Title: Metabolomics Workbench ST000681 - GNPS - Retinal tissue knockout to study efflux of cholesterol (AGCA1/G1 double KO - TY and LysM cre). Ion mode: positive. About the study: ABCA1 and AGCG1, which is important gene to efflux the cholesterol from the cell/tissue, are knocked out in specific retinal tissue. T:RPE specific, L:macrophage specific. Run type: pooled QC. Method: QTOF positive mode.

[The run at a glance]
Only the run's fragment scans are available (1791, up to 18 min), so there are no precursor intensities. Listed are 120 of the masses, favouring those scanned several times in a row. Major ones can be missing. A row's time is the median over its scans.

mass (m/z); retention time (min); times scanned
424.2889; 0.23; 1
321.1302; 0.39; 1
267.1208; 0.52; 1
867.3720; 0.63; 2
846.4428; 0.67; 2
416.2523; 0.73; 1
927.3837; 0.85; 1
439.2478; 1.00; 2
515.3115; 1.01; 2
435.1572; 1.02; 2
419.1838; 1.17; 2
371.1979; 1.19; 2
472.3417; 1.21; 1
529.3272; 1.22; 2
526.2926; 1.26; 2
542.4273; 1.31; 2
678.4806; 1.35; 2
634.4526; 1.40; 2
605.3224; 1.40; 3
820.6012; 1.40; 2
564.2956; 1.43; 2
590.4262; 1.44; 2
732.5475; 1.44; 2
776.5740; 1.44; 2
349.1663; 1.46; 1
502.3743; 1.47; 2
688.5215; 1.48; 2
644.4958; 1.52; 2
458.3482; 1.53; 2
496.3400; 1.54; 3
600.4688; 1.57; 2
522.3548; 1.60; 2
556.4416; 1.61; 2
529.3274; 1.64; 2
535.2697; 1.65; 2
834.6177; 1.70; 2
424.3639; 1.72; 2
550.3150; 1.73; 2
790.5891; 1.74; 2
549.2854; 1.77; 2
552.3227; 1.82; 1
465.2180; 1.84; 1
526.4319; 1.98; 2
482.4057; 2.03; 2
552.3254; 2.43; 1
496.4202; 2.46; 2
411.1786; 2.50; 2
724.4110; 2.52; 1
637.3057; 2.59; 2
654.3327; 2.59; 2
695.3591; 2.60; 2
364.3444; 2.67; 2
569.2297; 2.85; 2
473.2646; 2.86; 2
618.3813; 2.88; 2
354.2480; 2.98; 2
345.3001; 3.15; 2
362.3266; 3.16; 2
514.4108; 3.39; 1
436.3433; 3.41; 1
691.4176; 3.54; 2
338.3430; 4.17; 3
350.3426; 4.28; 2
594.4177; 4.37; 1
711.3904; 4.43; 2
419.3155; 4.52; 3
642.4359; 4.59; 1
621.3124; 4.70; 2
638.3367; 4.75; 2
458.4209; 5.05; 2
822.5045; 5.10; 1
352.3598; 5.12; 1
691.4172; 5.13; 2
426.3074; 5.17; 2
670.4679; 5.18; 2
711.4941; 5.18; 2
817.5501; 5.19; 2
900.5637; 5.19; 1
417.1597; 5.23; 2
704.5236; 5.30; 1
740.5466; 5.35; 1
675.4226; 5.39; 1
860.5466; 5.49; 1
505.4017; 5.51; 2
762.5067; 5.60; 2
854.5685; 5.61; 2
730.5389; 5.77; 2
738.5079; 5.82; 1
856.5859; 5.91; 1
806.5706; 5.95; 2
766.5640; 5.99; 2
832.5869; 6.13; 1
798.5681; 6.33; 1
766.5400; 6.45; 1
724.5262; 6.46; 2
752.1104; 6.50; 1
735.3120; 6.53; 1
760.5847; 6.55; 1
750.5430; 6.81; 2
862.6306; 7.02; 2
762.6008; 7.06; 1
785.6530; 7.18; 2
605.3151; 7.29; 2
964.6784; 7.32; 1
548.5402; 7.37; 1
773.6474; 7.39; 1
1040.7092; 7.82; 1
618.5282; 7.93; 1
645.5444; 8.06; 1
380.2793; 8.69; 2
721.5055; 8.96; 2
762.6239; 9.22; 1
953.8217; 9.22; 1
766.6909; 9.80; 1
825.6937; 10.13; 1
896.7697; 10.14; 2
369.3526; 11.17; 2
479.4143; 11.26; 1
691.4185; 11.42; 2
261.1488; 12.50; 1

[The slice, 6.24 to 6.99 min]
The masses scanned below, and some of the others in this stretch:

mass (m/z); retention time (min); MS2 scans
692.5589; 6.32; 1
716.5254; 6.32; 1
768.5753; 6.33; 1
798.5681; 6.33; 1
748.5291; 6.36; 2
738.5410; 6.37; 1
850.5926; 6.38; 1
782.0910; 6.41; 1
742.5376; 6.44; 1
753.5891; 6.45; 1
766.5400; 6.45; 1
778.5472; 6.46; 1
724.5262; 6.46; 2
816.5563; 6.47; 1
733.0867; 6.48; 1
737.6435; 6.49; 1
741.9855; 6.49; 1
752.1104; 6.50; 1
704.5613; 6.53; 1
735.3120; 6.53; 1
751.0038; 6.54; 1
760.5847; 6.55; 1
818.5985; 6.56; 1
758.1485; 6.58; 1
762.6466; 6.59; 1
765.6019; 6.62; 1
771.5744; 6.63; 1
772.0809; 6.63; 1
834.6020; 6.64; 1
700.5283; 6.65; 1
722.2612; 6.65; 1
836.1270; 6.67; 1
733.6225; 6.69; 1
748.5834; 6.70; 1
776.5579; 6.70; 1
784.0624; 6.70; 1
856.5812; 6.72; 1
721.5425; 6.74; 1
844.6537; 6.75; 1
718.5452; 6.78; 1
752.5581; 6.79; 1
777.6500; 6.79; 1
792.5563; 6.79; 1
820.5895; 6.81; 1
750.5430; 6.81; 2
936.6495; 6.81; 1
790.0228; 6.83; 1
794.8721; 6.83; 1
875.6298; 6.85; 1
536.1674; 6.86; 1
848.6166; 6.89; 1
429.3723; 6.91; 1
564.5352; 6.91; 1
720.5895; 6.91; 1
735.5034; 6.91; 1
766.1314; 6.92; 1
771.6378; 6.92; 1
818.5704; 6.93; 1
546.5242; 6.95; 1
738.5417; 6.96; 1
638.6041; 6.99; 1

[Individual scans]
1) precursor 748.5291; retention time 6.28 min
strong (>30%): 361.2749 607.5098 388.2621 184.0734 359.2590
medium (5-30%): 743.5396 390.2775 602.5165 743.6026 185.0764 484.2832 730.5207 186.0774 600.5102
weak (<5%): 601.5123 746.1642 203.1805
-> Composition C43H75NO7P+; not identified further. Class: Glycerophospholipids.
Assigned peaks: 730.5207 C43H73NO6P+ loss of H2O | 607.5098 C41H67O3+ | 602.5165 C38H68NO4+ | 484.2832 C25H43NO6P+ | 361.2749 C23H37O3+ | 359.2590 C23H35O3+ | 203.1805 C15H23+ | 184.0734 C5H15NO4P+

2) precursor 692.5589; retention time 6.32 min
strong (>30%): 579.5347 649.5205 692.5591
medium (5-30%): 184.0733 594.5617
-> Likely inorganic or metal-containing ion.

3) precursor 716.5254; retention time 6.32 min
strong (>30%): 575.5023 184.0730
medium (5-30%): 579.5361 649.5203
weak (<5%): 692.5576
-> Best ion formula, uncertain: C39H75NO8P+.
Assigned peaks: 649.5203 C36H74O7P+ loss of C3HNO | 579.5361 C37H71O4+ | 575.5023 C37H67O4+ | 184.0730 C5H15NO4P+

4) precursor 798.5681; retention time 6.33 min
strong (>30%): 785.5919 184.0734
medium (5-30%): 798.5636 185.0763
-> Best ion formula, uncertain: C44H81NO9P+. Some main peaks are unassigned, so the spectrum may be mixed.

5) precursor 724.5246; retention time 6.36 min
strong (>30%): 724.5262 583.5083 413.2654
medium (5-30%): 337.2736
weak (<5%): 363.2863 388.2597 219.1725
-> Best ion formula, uncertain: C41H75NO7P+.
Assigned peaks: 724.5262 C41H75NO7P+ precursor | 583.5083 C39H67O3+ | 413.2654 C19H42O7P+ | 388.2597 C20H39NO4P+ | 363.2863 C23H39O3+ | 337.2736 C21H37O3+ | 219.1725 C15H23O+

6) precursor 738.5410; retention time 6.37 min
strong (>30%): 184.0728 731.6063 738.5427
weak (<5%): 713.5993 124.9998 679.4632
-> Likely the lipid PC O-34:5 (C42H76NO7P, [M+H]+).
Assigned peaks: 738.5427 C42H77NO7P+ precursor | 184.0728 C5H15NO4P+ | 124.9998 C2H6O4P+

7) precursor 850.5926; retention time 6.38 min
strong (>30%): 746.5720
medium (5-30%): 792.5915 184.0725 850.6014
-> Best ion formula, uncertain: C48H85NO9P+.
Assigned peaks: 850.6014 C48H85NO9P+ precursor | 184.0725 C5H15NO4P+

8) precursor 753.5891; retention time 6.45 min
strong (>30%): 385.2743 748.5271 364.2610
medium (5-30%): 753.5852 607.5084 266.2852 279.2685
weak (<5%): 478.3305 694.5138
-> Tentatively the lipid SM 36:1;O2 (C41H83N2O6P, [M+Na]+).
Assigned peaks: 753.5852 C41H83N2NaO6P+ precursor | 694.5138 C38H74NNaO6P+ loss of C3H9N | 279.2685 C19H35O+ | 266.2852 C18H36N+

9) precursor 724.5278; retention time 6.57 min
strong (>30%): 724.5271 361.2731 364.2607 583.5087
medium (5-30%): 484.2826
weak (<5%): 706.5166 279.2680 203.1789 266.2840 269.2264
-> Tentatively the lipid PE O-36:5 (C41H74NO7P, [M+H]+).
Assigned peaks: 724.5271 C41H75NO7P+ precursor | 706.5166 C41H73NO6P+ loss of H2O | 583.5087 C39H67O3+ | 484.2826 C25H43NO6P+ | 361.2731 C23H37O3+ | 279.2680 C19H35O+ | 269.2264 C20H29+ | 266.2840 C18H36N+ | 203.1789 C15H23+

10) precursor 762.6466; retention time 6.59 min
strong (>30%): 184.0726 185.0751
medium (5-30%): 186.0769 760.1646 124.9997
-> Best ion formula, uncertain: C42H89N3O6P+. This ion alone may not settle the call.
Assigned peaks: 124.9997 C2H6O4P+

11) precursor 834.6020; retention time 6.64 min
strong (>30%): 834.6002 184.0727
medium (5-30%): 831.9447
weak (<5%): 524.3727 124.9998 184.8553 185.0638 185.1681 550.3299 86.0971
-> Lipid: PC 40:6 (C48H84NO8P, [M+H]+).
Assigned peaks: 834.6002 C48H85NO8P+ precursor | 550.3299 C30H49NO6P+ | 184.0727 C5H15NO4P+ | 124.9998 C2H6O4P+ | 86.0971 C5H12N+

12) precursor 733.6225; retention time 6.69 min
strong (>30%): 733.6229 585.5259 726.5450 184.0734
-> Likely formula C41H85N2O6P ([M+H]+, ion C41H86N2O6P+).
Assigned peaks: 733.6229 C41H86N2O6P+ precursor | 184.0734 C5H15NO4P+

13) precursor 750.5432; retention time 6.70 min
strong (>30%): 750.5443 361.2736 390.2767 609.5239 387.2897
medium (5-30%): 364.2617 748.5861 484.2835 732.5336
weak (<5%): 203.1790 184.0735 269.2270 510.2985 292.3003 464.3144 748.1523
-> Composition C43H77NO7P+; not identified further.
Assigned peaks: 750.5443 C43H77NO7P+ precursor | 732.5336 C43H75NO6P+ loss of H2O | 609.5239 C41H69O3+ | 510.2985 C27H45NO6P+ | 484.2835 C25H43NO6P+ | 464.3144 C23H47NO6P+ | 387.2897 C25H39O3+ | 361.2736 C23H37O3+ | 292.3003 C20H38N+ | 269.2270 C20H29+ | 203.1790 C15H23+ | 184.0735 C5H15NO4P+

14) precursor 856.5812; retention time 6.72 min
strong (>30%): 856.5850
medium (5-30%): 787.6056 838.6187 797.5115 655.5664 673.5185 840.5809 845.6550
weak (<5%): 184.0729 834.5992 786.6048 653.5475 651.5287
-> Comes out with scan 11, and the two masses fit one molecule, C48H84NO8P, as [M+H]+ there and [M+Na]+ here. So this ion is probably C48H84NNaO8P+.

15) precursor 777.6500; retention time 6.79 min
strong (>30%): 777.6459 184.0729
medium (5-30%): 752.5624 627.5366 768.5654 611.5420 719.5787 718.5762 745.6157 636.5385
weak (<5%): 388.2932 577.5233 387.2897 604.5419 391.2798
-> Tentatively the lipid SM 38:0;O3 (C43H89N2O7P, [M+H]+).
Assigned peaks: 777.6459 C43H90N2O7P+ precursor | 745.6157 C42H86N2O6P+ loss of CH4O | 718.5762 C40H81NO7P+ loss of C3H9N | 611.5420 C41H71O3+ | 604.5419 C35H75NO4P+ | 184.0729 C5H15NO4P+

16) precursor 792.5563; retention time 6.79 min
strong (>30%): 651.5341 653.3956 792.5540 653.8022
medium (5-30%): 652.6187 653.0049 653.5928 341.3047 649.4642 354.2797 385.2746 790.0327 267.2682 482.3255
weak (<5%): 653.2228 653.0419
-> phosphatidylethanolamine; PE 40:6; C45H78NO8P; [M+H]+.
Assigned peaks: 792.5540 C45H79NO8P+ precursor | 651.5341 C43H71O4+ | 385.2746 C25H37O3+ | 354.2797 C24H36NO+ | 341.3047 C21H41O3+ | 267.2682 C18H35O+

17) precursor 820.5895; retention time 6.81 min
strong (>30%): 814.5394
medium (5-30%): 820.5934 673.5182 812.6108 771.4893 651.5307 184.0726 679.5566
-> Best ion formula, uncertain: C47H83NO8P+. A better scan would help confirm this. Some main peaks are unassigned, so the spectrum may be mixed.

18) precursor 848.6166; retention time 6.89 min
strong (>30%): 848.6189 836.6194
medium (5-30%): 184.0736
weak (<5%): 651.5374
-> Best ion formula, uncertain: C49H87NO8P+.
Assigned peaks: 848.6189 C49H87NO8P+ precursor | 184.0736 C5H15NO4P+

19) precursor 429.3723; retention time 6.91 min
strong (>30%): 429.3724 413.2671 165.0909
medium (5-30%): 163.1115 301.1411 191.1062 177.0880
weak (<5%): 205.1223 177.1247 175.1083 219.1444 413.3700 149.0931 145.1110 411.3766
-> Composition C29H49O2+; not identified further. A better scan would help confirm this.

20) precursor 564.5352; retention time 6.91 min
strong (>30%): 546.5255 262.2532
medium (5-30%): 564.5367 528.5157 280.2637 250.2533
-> Tentatively the lipid Cer 36:2;O2 (C36H69NO3, [M+H]+).
Assigned peaks: 564.5367 C36H70NO3+ precursor | 546.5255 C36H68NO2+ loss of H2O | 528.5157 C36H66NO+ loss of 2 H2O | 280.2637 C18H34NO+ | 262.2532 C18H32N+ | 250.2533 C17H32N+

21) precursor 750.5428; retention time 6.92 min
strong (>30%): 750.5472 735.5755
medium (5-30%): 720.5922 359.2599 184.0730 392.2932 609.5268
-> Best ion formula, uncertain: C43H77NO7P+.

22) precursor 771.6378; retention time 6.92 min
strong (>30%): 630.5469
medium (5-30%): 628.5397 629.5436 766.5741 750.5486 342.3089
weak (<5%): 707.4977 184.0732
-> Tentatively the lipid SM 39:2;O2 (C44H87N2O6P, [M+H]+).
Assigned peaks: 628.5397 C37H75NO4P+ | 184.0732 C5H15NO4P+

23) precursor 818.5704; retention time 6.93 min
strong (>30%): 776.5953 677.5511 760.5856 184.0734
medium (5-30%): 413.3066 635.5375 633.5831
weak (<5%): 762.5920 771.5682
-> Best ion formula, uncertain: C47H81NO8P+.

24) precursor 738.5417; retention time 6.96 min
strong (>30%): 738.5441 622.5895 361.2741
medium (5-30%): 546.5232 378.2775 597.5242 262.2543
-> Composition C42H77NO7P+; not identified further.
Assigned peaks: 738.5441 C42H77NO7P+ precursor | 597.5242 C40H69O3+ | 546.5232 C36H68NO2+ | 361.2741 C23H37O3+ | 262.2543 C18H32N+

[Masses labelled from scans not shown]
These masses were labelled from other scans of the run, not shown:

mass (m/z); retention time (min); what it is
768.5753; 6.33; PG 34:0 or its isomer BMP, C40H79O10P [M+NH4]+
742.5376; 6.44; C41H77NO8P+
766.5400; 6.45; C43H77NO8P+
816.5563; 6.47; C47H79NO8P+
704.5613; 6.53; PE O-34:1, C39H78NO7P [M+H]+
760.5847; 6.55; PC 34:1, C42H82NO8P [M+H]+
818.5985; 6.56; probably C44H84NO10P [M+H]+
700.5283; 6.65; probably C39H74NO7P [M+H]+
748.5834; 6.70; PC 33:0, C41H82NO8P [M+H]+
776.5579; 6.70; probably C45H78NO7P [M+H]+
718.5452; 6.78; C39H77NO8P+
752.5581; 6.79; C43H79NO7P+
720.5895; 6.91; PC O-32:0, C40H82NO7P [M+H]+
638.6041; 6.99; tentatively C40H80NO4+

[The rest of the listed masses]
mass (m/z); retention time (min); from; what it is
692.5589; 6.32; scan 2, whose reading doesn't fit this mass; not assigned
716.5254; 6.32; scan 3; tentatively C39H75NO8P+
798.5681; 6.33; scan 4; tentatively C44H81NO9P+ (the spectrum may be mixed)
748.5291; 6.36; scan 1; C43H75NO7P+
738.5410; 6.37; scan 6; likely PC O-34:5, C42H76NO7P [M+H]+
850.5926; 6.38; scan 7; tentatively C48H85NO9P+
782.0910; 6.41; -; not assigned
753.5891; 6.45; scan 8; tentatively SM 36:1;O2, C41H83N2O6P [M+Na]+
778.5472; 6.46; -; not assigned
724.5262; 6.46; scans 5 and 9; tentatively PE O-36:5, C41H74NO7P [M+H]+
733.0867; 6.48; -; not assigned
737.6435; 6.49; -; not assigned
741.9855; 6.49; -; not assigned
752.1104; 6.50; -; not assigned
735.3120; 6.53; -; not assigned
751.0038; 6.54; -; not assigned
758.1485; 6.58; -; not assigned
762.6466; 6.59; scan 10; tentatively C42H89N3O6P+
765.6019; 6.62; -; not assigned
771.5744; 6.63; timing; probably [M+K]+ of the molecule that gives 733.6225 (C41H85N2O6P)
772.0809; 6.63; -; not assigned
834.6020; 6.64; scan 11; PC 40:6, C48H84NO8P [M+H]+
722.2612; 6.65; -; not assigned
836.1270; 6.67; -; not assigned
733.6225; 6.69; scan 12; probably C41H85N2O6P [M+H]+
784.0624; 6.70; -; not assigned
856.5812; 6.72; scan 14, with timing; probably [M+Na]+ of the molecule that gives 834.6020 (PC 40:6)
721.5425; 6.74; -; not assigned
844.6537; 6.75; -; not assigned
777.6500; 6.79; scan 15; tentatively SM 38:0;O3, C43H89N2O7P [M+H]+
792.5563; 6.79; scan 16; PE 40:6, C45H78NO8P [M+H]+
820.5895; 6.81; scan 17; tentatively C47H83NO8P+ (the spectrum may be mixed)
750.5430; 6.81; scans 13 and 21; C43H77NO7P+
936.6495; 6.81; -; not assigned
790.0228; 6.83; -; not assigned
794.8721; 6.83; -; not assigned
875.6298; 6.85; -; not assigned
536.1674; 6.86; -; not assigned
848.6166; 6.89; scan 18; tentatively C49H87NO8P+
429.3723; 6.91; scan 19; probably C29H49O2+
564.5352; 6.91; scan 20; tentatively Cer 36:2;O2, C36H69NO3 [M+H]+
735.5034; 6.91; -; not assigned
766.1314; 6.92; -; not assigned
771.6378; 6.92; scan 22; tentatively SM 39:2;O2, C44H87N2O6P [M+H]+
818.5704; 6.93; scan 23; tentatively C47H81NO8P+
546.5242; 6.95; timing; probably [M+H-H2O]+ of the molecule that gives 564.5352 (tentatively Cer 36:2;O2)
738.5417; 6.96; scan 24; C42H77NO7P+

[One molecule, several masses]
- At 6.64 min, 2 masses probably come from one molecule, PC 40:6 (C48H84NO8P): 834.6020 [M+H]+ and 856.5812 [M+Na]+.
- At 6.69 min, 2 masses probably come from one molecule, C41H85N2O6P: 733.6225 [M+H]+ and 771.5744 [M+K]+.
- At 6.91 min, 2 masses probably come from one molecule, tentatively Cer 36:2;O2 (C36H69NO3): 564.5352 [M+H]+ and 546.5242 [M+H-H2O]+.